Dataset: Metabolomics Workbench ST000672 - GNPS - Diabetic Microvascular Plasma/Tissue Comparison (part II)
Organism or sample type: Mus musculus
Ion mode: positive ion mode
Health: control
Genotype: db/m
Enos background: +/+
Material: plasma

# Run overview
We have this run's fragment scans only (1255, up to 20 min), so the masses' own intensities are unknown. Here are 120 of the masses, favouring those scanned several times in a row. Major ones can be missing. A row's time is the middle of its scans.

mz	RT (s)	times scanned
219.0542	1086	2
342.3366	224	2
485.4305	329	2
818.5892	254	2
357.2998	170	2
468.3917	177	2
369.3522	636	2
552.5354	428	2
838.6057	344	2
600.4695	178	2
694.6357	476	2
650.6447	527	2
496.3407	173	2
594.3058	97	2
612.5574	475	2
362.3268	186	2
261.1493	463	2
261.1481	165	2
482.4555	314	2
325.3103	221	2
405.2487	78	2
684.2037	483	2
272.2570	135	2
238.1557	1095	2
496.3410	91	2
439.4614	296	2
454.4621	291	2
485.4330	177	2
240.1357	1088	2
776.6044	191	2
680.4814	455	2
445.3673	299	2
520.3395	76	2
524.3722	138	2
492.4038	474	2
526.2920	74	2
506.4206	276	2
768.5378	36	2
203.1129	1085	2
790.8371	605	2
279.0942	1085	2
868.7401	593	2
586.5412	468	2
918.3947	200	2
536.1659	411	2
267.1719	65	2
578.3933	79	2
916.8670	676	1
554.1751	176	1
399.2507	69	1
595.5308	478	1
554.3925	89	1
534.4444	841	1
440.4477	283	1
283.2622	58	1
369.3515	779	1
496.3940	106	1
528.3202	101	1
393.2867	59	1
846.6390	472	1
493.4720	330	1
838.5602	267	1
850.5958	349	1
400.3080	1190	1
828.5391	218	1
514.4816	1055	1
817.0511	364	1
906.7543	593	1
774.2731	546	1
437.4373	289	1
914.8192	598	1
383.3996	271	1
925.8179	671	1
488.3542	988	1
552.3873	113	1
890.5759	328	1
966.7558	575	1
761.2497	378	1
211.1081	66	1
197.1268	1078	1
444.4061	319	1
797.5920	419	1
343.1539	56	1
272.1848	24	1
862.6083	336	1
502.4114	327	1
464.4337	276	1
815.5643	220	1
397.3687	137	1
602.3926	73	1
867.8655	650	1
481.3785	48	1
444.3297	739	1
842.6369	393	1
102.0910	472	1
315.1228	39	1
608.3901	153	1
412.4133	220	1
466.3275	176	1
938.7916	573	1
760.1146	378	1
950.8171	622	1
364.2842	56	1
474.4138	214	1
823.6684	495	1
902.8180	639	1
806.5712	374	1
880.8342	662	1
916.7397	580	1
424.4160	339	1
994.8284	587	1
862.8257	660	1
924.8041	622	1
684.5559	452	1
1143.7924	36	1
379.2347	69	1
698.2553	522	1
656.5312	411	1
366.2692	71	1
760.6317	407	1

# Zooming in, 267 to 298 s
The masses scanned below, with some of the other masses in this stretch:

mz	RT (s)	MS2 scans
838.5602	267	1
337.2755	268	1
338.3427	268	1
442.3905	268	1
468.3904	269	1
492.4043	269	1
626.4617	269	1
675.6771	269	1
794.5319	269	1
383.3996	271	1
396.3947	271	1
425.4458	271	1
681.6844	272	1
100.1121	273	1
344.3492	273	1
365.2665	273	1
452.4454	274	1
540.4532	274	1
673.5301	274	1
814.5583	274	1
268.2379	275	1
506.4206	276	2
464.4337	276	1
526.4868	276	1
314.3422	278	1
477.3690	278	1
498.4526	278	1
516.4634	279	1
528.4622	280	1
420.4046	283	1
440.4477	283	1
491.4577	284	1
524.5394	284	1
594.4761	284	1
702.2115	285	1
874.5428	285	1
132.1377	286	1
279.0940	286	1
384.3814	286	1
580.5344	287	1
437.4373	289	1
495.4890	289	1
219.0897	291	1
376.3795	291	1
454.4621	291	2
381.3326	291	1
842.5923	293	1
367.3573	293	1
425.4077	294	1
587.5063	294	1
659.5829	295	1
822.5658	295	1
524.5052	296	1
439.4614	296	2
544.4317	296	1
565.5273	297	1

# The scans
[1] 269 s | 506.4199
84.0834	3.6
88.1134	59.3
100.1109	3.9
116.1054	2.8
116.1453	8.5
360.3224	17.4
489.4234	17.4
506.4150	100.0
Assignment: Low-mass fragments fit 88.1134 C5H14N+. Tentative formulas, best first: C31H56NO4+ 0.32. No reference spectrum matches.

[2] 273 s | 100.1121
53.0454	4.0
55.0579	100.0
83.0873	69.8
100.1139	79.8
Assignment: Ion formula C6H14N+; adduct and structure open. This scan alone may not settle the call.

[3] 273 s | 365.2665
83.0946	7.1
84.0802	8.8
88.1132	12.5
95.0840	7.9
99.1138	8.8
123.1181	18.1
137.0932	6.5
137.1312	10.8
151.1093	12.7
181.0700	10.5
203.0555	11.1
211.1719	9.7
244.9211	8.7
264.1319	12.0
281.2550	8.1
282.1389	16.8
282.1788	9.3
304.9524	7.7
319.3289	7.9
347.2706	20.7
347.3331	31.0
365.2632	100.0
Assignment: Low-mass fragments fit 123.1181 C9H15+, 88.1132 C5H14N+, 84.0802 C5H10N+. Formula: undetermined. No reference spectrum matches.

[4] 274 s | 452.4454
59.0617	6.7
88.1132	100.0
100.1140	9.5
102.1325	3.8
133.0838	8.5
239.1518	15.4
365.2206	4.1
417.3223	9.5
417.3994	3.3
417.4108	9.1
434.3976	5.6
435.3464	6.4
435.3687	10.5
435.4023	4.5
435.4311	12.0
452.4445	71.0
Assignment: Low-mass fragments fit 88.1132 C5H14N+. Tentative formulas, best first: C29H58NO2+ 0.19. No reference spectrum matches.

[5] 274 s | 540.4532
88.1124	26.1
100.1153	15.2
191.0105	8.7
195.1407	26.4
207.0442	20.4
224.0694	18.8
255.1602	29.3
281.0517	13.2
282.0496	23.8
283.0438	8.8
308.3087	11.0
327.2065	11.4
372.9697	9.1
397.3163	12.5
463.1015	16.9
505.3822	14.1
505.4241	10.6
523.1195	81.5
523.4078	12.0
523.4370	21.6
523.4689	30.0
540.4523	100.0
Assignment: Low-mass fragments fit 88.1124 C5H14N+. Formula: undetermined. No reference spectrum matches.

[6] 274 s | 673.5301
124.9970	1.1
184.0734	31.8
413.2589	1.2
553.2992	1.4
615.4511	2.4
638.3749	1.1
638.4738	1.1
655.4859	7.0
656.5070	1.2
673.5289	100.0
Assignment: SM 32:2;O2, C37H73N2O6P, [M+H]+; sphingomyelin by its class-specific fragments. Only the total of carbons and double bonds is known.
Assigned peaks:
  673.5289 = precursor
  615.4511 = C33H64N2O6P+ (C4H10 lost)
  184.0734 = C5H15NO4P+

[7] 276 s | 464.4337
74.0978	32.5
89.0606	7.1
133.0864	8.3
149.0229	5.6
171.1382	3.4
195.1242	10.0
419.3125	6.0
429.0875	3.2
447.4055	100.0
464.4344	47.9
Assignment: Likely formula C26H54O5 ([M+NH4]+, ion C26H58NO5+). This scan alone may not settle the call.
Ranked candidates for C26H54O5 [M+NH4]+:
  2-[2-[2-(2-octadecoxyethoxy)ethoxy]ethoxy]ethanol, CCCCCCCCCCCCCCCCCCOCCOCCOCCOCCO 0.34
  2-[2-(2-methoxy-3-octadecoxypropoxy)ethoxy]ethanol, CCCCCCCCCCCCCCCCCCOCC(COCCOCCO)OC 0.03
  none of these 0.63
Assigned peaks:
  464.4344 = precursor
  447.4055 = C26H55O5+ (NH3 lost)
  195.1242 = C8H19O5+

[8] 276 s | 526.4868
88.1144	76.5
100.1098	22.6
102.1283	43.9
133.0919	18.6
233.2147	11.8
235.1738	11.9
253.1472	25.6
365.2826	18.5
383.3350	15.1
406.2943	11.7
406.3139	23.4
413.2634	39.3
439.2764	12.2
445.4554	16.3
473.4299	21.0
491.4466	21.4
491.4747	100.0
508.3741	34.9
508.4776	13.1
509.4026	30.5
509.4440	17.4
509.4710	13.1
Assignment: Losses from the precursor: H2O to 508.4776. Low-mass fragments fit 102.1283 C6H16N+. Formula: undetermined. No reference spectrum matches.

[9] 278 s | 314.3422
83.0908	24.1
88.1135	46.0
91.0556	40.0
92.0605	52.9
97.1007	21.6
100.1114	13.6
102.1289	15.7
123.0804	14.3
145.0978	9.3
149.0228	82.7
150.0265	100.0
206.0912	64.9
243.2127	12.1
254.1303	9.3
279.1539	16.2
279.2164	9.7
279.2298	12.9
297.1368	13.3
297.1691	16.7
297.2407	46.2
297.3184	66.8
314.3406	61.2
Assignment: Best ion formula, uncertain: C20H44NO+.

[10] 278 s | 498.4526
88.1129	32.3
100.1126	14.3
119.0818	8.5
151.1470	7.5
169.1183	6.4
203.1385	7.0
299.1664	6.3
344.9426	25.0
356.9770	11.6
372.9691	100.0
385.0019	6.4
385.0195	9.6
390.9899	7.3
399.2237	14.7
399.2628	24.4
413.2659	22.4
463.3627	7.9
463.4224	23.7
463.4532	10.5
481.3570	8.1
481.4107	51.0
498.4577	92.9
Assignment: Low-mass fragments fit 119.0818 C4H11N2O2+, 100.1126 C6H14N+, 88.1129 C5H14N+. Formula: undetermined. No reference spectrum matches.

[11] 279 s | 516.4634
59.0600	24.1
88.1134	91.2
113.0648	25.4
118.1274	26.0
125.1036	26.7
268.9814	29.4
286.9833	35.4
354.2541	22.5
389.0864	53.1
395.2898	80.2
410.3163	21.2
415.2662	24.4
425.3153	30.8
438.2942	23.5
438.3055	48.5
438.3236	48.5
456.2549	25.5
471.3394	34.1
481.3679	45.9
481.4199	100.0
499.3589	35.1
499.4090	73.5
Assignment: Low-mass fragments fit 88.1134 C5H14N+, 59.0600 C2H7N2+. Formula: undetermined. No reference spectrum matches.

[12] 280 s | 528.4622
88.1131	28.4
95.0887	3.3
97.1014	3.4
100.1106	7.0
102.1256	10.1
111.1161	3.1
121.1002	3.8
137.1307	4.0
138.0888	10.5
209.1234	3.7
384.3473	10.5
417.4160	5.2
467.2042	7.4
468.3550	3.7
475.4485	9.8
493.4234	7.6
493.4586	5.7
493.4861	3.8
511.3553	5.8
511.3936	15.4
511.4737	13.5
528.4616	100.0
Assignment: Best ion formula, uncertain: C31H62NO5+.

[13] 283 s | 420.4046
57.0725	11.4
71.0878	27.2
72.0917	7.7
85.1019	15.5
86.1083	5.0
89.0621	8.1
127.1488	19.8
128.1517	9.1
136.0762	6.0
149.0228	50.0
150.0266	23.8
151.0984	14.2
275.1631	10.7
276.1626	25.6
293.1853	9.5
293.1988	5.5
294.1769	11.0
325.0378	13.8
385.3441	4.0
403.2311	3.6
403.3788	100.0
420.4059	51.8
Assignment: Likely formula C24H50O4 ([M+NH4]+, ion C24H54NO4+).

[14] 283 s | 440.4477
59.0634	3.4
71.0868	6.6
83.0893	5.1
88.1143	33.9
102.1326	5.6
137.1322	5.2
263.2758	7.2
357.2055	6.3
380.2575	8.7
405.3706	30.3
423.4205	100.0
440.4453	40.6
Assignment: Ion formula C28H58NO2+; adduct and structure open.
Ranked candidates for C28H54O2 [M+NH4]+:
  tetracosyl 2-methylprop-2-enoate, C=C(C)C(=O)OCCCCCCCCCCCCCCCCCCCCCCCC 0.05
  cyclohexyl docosanoate, CCCCCCCCCCCCCCCCCCCCCC(=O)OC1CCCCC1 0.03
  2-decylpentadecyl prop-2-enoate, C=CC(=O)OCC(CCCCCCCCCC)CCCCCCCCCCCCC 0.03
  [(Z)-octadec-9-enyl] decanoate, CCCCCCCCC=CCCCCCCCCOC(=O)CCCCCCCCC 0.03
  none of these 0.86
Assigned peaks:
  440.4453 = precursor
  423.4205 = C28H55O2+ (NH3 lost)
  137.1322 = C10H17+
  71.0868 = C5H11+

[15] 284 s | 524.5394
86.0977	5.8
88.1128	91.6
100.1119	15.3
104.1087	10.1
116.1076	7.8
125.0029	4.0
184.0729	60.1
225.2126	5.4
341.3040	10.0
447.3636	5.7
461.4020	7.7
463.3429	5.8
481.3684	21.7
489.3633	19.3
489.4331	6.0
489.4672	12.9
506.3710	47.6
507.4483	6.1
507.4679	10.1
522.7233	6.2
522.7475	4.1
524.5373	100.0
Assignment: Low-mass fragments fit 100.1119 C6H14N+, 88.1128 C5H14N+, 86.0977 C5H12N+. Formula: undetermined. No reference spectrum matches.

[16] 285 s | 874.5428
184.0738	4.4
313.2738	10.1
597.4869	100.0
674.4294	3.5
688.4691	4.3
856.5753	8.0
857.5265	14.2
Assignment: Level 3: PI 36:5 | C45H77O13P | [M+NH4]+.
Assigned peaks:
  857.5265 = C45H78O13P+ (NH3 lost)
  313.2738 = C19H37O3+

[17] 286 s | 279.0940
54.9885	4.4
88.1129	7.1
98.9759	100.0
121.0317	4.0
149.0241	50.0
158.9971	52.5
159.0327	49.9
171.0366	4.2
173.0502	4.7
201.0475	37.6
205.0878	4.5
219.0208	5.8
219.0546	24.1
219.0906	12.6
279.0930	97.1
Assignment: Ion formula C18H16OP+; adduct and structure open. Some main peaks are unassigned, so the spectrum may be mixed.

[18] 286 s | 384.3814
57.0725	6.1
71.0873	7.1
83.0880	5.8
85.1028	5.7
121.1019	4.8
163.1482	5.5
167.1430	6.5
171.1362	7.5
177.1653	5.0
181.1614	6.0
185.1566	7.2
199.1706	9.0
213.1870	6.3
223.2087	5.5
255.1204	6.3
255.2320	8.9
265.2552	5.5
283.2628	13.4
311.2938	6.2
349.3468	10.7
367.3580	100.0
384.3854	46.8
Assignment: Ion formula C24H50NO2+; adduct and structure open. Likely class: Fatty Acyls.
Assigned peaks:
  384.3854 = precursor
  367.3580 = C24H47O2+ (NH3 lost)
  349.3468 = C24H45O+ (H2O + NH3 lost)
  311.2938 = C20H39O2+ (C4H11N lost)
  283.2628 = C18H35O2+
  255.2320 = C16H31O2+
  213.1870 = C13H25O2+
  199.1706 = C12H23O2+
  177.1653 = C13H21+
  167.1430 = C11H19O+
  163.1482 = C12H19+
  121.1019 = C9H13+

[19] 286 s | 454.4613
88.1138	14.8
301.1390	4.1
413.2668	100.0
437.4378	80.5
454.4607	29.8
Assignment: Best ion formula, uncertain: C29H60NO2+. Some main peaks are unassigned, so the spectrum may be mixed.

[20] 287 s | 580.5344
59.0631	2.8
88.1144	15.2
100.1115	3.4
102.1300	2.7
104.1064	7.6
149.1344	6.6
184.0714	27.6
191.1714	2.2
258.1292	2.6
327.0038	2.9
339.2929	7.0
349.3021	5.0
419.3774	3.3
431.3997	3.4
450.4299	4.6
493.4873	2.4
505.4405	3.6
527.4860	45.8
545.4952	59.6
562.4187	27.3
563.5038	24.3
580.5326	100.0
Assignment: Low-mass fragments fit 104.1064 C5H14NO+, 100.1115 C6H14N+. Formula: undetermined. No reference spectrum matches.

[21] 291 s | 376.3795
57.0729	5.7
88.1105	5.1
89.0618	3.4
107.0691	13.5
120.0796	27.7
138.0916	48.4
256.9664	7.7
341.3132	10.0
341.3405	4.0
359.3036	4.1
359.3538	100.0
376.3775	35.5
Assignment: Tentatively 2-(2-octadecoxyethoxy)ethanol, CCCCCCCCCCCCCCCCCCOCCOCCO or a related isomer (C22H46O3, [M+NH4]+). This scan alone may not settle the call.
Assigned peaks:
  376.3775 = precursor
  359.3538 = C22H47O3+ (NH3 lost)

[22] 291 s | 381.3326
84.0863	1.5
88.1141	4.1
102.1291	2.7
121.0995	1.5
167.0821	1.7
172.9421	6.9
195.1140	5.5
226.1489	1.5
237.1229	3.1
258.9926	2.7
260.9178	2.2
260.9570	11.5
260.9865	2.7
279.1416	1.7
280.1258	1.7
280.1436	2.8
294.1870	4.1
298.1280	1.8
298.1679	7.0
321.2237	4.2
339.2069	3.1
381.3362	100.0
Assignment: Elutes with scan 21, and the two masses fit one molecule, C22H46O3, as [M+NH4]+ there and [M+Na]+ here. So this ion is probably C22H46NaO3+.

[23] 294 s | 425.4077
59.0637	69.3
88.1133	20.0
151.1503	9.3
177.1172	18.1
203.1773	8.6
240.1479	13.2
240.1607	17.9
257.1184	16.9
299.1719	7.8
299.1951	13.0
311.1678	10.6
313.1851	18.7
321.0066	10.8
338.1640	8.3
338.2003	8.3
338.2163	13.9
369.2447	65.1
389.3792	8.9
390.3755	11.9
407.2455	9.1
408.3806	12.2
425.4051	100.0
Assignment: Losses from the precursor: NH3 to 408.3806. Low-mass fragments fit 88.1133 C5H14N+. Formula: undetermined. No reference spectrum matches.

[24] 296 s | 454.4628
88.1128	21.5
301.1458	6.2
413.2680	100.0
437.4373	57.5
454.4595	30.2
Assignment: Best ion formula, uncertain: C29H60NO2+.

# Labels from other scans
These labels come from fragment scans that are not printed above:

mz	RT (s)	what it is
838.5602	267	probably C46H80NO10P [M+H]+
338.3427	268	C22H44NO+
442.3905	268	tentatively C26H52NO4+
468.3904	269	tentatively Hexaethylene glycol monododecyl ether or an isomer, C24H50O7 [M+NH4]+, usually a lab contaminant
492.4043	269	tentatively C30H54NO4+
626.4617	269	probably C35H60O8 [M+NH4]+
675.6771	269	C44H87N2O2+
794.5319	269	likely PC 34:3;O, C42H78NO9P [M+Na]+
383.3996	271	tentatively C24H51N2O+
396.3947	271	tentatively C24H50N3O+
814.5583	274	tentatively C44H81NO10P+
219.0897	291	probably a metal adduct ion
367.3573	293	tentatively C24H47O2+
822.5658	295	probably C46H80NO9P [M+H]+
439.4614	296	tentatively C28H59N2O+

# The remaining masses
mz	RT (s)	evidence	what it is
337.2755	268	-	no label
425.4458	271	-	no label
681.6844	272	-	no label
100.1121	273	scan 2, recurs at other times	probably C6H14N+ (perhaps background, or a peak's tail)
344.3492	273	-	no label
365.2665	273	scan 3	no label
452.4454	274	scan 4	no label
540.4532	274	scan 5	no label
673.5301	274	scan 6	SM 32:2;O2, C37H73N2O6P [M+H]+
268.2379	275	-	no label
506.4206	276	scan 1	no label
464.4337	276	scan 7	probably C26H54O5 [M+NH4]+
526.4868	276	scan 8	no label
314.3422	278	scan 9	tentatively C20H44NO+
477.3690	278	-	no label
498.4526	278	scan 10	no label
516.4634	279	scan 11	no label
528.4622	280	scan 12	tentatively C31H62NO5+
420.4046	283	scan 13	probably C24H50O4 [M+NH4]+
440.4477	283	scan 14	C28H58NO2+
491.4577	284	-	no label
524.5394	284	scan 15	no label
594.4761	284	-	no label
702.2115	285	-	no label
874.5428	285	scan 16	PI 36:5, C45H77O13P [M+NH4]+
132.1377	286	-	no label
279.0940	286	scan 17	probably C18H16OP+ (the spectrum may be mixed)
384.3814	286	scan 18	C24H50NO2+
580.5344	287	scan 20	no label
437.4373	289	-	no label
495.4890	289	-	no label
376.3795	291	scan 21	tentatively 2-(2-octadecoxyethoxy)ethanol or an isomer, C22H46O3 [M+NH4]+, usually a lab contaminant
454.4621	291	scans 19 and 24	tentatively C29H60NO2+ (the spectrum may be mixed)
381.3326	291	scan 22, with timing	probably [M+Na]+ of the molecule that gives 376.3795 (tentatively 2-(2-octadecoxyethoxy)ethanol or an isomer), usually a lab contaminant
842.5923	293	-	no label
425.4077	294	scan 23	no label
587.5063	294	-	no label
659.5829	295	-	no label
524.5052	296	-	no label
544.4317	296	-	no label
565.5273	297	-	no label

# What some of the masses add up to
- At 291 s, 2 masses probably come from one molecule, tentatively 2-(2-octadecoxyethoxy)ethanol or an isomer (C22H46O3), usually a lab contaminant: 376.3795 [M+NH4]+ and 381.3326 [M+Na]+.